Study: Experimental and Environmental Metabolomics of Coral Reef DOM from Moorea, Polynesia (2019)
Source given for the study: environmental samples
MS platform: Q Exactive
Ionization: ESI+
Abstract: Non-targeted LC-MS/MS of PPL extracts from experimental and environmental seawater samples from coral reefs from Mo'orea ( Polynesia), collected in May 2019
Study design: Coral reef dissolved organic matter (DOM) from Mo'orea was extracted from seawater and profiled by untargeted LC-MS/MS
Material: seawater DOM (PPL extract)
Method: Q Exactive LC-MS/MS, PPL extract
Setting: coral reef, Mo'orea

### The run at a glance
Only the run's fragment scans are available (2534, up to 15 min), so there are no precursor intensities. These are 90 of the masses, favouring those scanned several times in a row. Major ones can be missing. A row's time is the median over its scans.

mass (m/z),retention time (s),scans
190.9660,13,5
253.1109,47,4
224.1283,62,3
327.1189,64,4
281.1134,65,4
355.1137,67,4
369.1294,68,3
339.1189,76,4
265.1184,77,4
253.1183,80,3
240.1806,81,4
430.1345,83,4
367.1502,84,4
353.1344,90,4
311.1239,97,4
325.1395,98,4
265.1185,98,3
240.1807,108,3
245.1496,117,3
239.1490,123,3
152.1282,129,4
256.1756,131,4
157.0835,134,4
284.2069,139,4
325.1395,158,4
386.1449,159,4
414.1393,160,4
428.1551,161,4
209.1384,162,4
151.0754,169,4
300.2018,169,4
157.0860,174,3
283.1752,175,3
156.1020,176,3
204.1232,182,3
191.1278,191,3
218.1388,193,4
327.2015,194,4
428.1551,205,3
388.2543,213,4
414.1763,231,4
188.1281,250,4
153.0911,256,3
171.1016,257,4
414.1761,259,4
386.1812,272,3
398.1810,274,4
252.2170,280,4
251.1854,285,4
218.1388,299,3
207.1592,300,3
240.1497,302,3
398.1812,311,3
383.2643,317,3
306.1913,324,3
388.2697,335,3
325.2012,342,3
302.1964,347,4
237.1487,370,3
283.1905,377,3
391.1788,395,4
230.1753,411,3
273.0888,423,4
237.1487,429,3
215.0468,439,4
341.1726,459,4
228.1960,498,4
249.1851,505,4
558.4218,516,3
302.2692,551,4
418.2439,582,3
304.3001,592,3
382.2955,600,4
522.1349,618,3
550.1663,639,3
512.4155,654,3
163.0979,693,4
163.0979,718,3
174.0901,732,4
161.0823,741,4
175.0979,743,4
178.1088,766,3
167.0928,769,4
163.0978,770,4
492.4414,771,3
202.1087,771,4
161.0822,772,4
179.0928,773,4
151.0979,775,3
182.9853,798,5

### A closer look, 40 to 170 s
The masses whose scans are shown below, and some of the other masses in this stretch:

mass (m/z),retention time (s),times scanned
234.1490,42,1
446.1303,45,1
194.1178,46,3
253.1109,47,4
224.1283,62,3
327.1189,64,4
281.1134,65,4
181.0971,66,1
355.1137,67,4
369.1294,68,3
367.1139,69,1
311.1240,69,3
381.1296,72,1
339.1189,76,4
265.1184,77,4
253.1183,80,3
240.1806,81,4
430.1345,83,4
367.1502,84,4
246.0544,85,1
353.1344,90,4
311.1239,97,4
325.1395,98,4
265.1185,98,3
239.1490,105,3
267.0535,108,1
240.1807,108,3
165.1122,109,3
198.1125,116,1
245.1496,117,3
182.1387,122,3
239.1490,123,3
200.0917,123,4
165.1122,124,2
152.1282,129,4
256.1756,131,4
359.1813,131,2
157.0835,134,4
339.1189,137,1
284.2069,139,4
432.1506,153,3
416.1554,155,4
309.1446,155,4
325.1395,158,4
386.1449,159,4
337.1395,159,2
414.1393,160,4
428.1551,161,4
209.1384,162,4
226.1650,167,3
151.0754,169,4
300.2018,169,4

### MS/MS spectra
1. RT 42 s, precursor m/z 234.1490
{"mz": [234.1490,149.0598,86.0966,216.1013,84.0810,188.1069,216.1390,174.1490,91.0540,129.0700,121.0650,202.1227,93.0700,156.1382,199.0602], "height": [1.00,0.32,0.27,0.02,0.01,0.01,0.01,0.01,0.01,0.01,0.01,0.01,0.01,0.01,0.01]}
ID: The ion is C14H20NO2+. Estimated probability 1.00.

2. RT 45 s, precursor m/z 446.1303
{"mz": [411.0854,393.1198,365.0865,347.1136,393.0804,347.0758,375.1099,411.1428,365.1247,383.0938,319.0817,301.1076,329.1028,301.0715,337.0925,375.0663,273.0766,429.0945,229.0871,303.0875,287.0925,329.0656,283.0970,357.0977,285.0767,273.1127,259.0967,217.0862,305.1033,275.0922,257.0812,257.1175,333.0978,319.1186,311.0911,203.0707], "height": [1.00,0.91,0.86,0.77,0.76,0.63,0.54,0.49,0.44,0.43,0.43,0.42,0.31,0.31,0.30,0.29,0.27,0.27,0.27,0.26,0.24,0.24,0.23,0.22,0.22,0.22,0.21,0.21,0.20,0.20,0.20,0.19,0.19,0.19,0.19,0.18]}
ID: Peaks explained: 365.0865 C17H17O9+, 347.0758 C17H15O8+. Tentative composition C18H24NO12+. Estimated probability 0.64.

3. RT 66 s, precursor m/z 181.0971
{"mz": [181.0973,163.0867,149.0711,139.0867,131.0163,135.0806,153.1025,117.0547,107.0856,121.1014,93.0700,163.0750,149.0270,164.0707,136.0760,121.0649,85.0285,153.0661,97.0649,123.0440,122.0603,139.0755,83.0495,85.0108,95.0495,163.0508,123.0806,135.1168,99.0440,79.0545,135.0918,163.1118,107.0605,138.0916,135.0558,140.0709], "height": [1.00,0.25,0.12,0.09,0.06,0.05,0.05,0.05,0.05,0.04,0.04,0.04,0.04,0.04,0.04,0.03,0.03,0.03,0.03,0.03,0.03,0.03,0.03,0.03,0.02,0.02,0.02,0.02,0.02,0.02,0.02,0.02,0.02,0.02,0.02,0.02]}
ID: The ion is C9H13N2O2+. Estimated probability 1.00.

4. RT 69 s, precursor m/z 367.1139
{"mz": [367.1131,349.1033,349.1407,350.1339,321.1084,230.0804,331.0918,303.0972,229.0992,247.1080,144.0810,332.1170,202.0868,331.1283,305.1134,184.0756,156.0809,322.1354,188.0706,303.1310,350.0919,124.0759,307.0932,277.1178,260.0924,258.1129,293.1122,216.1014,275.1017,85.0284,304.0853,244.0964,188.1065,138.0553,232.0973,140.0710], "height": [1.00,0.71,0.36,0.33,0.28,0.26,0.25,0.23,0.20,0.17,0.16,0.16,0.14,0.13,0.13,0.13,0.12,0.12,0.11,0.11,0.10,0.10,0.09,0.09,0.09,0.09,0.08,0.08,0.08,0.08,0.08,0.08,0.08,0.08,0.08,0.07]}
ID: Assigned product ions: 349.1033 C16H17N2O7+, 321.1084 C15H17N2O6+. The ion is C16H19N2O8+. Estimated probability 0.97.

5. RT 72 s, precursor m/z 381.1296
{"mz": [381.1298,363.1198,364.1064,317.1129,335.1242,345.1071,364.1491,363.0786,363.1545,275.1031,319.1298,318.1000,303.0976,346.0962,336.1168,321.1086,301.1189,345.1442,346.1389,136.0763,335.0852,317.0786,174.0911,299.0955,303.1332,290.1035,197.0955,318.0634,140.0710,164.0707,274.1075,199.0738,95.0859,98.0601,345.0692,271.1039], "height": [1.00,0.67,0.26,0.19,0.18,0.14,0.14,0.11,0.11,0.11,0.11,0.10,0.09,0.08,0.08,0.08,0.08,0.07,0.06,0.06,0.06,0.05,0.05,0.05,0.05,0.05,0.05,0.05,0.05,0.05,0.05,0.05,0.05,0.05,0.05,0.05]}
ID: Peaks explained: 363.1198 C17H19N2O7+, 335.1242 C16H19N2O6+, 319.1298 C16H19N2O5+, 317.1129 C16H17N2O5+, 303.0976 C15H15N2O5+, 275.1031 C14H15N2O4+. The ion is C17H21N2O8+. Estimated probability 0.91.

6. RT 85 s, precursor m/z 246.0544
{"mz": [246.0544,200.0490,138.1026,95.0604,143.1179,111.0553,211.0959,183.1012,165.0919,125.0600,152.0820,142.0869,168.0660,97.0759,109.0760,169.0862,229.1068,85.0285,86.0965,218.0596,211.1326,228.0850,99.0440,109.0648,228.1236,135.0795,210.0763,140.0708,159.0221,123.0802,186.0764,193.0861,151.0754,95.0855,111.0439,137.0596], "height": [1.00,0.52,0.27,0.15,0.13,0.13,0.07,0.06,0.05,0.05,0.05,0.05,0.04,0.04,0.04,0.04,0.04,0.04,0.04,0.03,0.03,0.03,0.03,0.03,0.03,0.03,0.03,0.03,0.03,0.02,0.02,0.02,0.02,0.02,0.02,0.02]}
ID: Peaks explained: 200.0490 C7H10N3O2S+, 138.1026 C7H12N3+, 95.0604 C5H7N2+. Tentative composition C8H12N3O4S+. Estimated probability 0.89.

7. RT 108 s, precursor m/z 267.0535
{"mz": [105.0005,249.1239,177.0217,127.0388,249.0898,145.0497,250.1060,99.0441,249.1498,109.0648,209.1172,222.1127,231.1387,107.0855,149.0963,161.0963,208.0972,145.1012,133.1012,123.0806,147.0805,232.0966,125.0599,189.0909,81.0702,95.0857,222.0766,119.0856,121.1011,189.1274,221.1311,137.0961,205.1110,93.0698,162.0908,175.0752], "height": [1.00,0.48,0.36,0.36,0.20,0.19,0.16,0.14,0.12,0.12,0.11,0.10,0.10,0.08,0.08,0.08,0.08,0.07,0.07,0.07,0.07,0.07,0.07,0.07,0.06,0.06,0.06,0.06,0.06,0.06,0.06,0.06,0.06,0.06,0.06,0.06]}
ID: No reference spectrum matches. No confident formula. Neutral losses: C6H10O5 to 105.0005. Fragments with one fitting formula: 145.0497 C6H9O4+, 127.0388 C6H7O3+, 109.0648 C7H9O+, 107.0855 C8H11+, 99.0441 C5H7O2+.

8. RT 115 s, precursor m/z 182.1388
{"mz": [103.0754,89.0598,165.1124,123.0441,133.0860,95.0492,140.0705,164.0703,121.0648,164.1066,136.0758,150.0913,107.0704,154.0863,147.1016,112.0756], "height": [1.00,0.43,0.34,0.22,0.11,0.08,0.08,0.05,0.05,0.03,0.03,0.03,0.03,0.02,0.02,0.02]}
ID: Assigned product ions: 165.1124 C7H17O4+, 133.0860 C6H13O3+, 103.0754 C5H11O2+, 95.0492 C6H7O+, 89.0598 C4H9O2+. Likely Triethylene glycol monomethyl ether, COCCOCCOCCO (C7H16O4, [M+NH4]+). Estimated probability 0.79. Class: Organooxygen compounds.
Chance of each structure for C7H16O4 [M+NH4]+: Triethylene glycol monomethyl ether, COCCOCCOCCO 79%; something else 21%

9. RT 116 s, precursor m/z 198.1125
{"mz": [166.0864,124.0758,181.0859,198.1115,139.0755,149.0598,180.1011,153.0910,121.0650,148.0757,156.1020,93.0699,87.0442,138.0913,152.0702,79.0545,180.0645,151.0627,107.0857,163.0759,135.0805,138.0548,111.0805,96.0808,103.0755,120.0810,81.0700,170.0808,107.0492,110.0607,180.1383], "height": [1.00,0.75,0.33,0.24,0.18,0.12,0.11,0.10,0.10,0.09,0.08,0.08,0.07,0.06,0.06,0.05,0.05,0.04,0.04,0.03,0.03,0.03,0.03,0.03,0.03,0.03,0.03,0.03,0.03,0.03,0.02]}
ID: The ion is C10H16NO3+. Estimated probability 1.00.

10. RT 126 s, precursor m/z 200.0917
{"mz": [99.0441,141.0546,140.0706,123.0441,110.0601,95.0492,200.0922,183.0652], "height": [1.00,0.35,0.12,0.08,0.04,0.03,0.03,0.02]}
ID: Assigned product ions: 141.0546 C7H9O3+, 140.0706 C7H10NO2+, 123.0441 C7H7O2+, 110.0601 C6H8NO+, 99.0441 C5H7O2+. The ion is C9H14NO4+. Estimated probability 1.00.

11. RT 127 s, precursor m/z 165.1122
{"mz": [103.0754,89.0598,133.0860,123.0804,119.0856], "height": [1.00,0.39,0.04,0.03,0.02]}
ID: This mass peaks at the same time as that of scan 8, and together they fit one molecule, C7H16O4, as [M+NH4]+ there and [M+H]+ here. The ion is then C7H17O4+.

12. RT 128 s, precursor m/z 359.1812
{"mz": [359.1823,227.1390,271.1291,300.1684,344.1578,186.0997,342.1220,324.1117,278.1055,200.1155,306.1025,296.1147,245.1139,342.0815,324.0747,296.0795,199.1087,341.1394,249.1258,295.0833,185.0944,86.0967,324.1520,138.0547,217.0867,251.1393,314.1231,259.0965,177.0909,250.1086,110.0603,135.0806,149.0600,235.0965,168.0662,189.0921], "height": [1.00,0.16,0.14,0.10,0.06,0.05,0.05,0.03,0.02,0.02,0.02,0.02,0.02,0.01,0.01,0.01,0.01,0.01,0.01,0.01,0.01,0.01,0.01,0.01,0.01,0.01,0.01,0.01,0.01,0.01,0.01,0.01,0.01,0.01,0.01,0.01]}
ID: Tentative composition C16H27N2O7+. A better scan would help confirm this. Estimated probability 0.73.

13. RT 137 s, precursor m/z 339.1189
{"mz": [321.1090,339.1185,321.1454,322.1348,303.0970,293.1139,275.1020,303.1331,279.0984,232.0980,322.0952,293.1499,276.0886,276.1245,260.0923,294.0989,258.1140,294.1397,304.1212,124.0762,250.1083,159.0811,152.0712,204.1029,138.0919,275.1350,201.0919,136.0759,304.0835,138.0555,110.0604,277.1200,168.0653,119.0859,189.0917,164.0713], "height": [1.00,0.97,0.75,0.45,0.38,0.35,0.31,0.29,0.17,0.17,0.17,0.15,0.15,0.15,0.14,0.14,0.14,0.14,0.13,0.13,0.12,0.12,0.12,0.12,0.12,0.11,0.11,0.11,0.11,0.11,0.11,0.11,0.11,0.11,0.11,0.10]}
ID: C15H19N2O7+; most likely C15H18N2O7 as [M+H]+. No structure assigned. Estimated probability 0.85.

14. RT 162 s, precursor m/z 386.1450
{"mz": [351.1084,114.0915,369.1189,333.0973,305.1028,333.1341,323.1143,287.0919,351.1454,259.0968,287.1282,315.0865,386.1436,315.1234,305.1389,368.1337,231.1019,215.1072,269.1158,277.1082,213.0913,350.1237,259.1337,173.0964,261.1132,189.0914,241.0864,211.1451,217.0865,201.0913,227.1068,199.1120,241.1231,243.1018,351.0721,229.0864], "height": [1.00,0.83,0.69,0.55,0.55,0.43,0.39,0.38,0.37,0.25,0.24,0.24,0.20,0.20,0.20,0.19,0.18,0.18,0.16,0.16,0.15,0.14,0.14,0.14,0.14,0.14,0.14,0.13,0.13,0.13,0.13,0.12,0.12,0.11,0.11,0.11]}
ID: Assigned product ions: 369.1189 C17H21O9+, 351.1084 C17H19O8+, 333.0973 C17H17O7+. The ion is C17H24NO9+. Estimated probability 1.00.

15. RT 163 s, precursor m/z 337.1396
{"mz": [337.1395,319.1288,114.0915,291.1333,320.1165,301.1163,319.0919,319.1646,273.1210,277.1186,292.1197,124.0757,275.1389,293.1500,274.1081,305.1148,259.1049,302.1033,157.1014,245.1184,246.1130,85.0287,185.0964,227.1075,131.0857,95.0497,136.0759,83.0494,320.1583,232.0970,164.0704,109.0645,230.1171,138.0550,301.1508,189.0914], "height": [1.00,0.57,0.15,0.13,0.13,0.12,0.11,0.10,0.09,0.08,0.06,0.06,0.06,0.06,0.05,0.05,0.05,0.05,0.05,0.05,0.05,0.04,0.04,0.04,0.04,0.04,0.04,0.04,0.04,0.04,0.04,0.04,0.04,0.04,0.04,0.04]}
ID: Fragments: 319.1288 C16H19N2O5+, 114.0915 C6H12NO+. The ion is C16H21N2O6+. Estimated probability 0.97.

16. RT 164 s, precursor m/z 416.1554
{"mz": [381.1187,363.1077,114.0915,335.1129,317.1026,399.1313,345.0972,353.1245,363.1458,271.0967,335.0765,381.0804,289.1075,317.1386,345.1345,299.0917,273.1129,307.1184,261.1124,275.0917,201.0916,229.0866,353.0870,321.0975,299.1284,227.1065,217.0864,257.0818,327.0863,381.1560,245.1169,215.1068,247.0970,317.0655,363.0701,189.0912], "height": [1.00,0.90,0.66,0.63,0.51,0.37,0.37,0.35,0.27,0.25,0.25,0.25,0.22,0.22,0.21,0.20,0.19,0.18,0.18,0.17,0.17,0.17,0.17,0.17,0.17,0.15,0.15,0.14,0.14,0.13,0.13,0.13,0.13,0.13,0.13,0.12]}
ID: The ion is C18H26NO10+. Estimated probability 1.00.

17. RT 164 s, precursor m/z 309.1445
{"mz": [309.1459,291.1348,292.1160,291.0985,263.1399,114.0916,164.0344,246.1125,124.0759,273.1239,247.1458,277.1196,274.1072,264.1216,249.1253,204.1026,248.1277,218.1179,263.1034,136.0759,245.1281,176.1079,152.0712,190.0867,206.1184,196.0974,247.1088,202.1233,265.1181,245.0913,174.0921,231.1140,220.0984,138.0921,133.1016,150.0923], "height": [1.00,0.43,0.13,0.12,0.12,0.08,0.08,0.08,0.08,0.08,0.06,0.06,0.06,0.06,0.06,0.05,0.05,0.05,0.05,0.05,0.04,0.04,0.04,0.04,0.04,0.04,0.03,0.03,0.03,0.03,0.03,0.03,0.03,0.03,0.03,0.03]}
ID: The ion is C15H21N2O5+. Estimated probability 0.99.

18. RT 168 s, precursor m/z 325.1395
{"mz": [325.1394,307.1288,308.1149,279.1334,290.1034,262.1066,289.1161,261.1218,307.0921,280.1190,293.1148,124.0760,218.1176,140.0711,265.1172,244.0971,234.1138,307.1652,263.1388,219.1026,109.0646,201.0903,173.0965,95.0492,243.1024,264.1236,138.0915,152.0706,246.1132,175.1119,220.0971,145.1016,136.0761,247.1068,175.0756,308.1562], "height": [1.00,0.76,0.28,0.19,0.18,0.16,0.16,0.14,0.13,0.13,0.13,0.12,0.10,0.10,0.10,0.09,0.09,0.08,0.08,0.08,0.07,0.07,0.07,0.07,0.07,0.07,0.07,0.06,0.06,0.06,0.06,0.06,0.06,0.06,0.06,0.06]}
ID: Fragment formulas: 307.1288 C15H19N2O5+, 290.1034 C15H16NO5+, 280.1190 C14H18NO5+, 279.1334 C14H19N2O4+. The ion is C15H21N2O6+. Estimated probability 0.99.

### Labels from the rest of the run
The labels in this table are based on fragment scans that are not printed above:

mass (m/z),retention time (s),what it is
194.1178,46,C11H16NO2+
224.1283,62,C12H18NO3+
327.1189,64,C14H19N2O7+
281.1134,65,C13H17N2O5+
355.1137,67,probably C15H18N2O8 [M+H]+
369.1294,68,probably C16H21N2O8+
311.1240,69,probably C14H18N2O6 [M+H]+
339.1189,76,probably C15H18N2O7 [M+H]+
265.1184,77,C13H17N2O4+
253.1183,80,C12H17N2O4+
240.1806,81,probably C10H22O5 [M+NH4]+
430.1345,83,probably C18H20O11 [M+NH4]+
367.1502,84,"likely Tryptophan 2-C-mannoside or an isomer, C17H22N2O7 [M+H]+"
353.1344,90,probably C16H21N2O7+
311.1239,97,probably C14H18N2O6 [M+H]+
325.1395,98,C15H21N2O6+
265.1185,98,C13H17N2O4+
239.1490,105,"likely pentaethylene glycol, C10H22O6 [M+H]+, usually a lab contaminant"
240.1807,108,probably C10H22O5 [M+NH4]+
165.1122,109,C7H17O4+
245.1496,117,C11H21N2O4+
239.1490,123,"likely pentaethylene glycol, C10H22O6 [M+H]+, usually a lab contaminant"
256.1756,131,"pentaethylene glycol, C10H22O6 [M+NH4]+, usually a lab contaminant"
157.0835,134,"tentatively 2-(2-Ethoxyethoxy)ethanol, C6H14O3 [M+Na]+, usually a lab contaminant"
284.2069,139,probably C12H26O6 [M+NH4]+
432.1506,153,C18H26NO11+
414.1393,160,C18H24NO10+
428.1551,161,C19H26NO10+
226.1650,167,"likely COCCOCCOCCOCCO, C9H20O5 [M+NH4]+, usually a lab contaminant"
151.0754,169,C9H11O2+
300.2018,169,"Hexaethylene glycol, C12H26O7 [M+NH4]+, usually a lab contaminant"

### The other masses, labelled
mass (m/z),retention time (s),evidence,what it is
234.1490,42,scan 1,C14H20NO2+
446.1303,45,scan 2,tentatively C18H24NO12+
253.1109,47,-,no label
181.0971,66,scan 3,C9H13N2O2+
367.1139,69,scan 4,C16H19N2O8+
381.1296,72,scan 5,C17H21N2O8+
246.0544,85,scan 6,tentatively C8H12N3O4S+
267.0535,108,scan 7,no label
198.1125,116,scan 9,C10H16NO3+
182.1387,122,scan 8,"likely Triethylene glycol monomethyl ether, C7H16O4 [M+NH4]+, usually a lab contaminant"
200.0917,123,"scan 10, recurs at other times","C9H14NO4+ (perhaps background, or a peak's tail)"
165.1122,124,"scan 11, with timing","probably [M+H]+ of the molecule that gives 182.1387 (likely Triethylene glycol monomethyl ether), usually a lab contaminant"
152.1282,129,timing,"probably [M+NH4]+ of the molecule that gives 157.0835 (tentatively 2-(2-Ethoxyethoxy)ethanol), usually a lab contaminant"
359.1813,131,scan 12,tentatively C16H27N2O7+
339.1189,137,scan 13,probably C15H18N2O7 [M+H]+
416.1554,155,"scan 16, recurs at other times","C18H26NO10+ (perhaps background, or a peak's tail)"
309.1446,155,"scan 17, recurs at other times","C15H21N2O5+ (perhaps background, or a peak's tail)"
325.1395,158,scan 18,C15H21N2O6+
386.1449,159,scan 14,C17H24NO9+
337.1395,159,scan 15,C16H21N2O6+
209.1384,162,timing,"probably [M+H]+ of the molecule that gives 226.1650 (likely COCCOCCOCCOCCO), usually a lab contaminant"

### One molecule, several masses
- At 122 s, 2 masses probably come from one molecule, likely Triethylene glycol monomethyl ether (C7H16O4), usually a lab contaminant: 182.1387 [M+NH4]+ and 165.1122 [M+H]+.
- At 134 s, 2 masses probably come from one molecule, tentatively 2-(2-Ethoxyethoxy)ethanol (C6H14O3), usually a lab contaminant: 157.0835 [M+Na]+ and 152.1282 [M+NH4]+.
- At 167 s, 2 masses probably come from one molecule, likely COCCOCCOCCOCCO (C9H20O5), usually a lab contaminant: 226.1650 [M+NH4]+ and 209.1384 [M+H]+.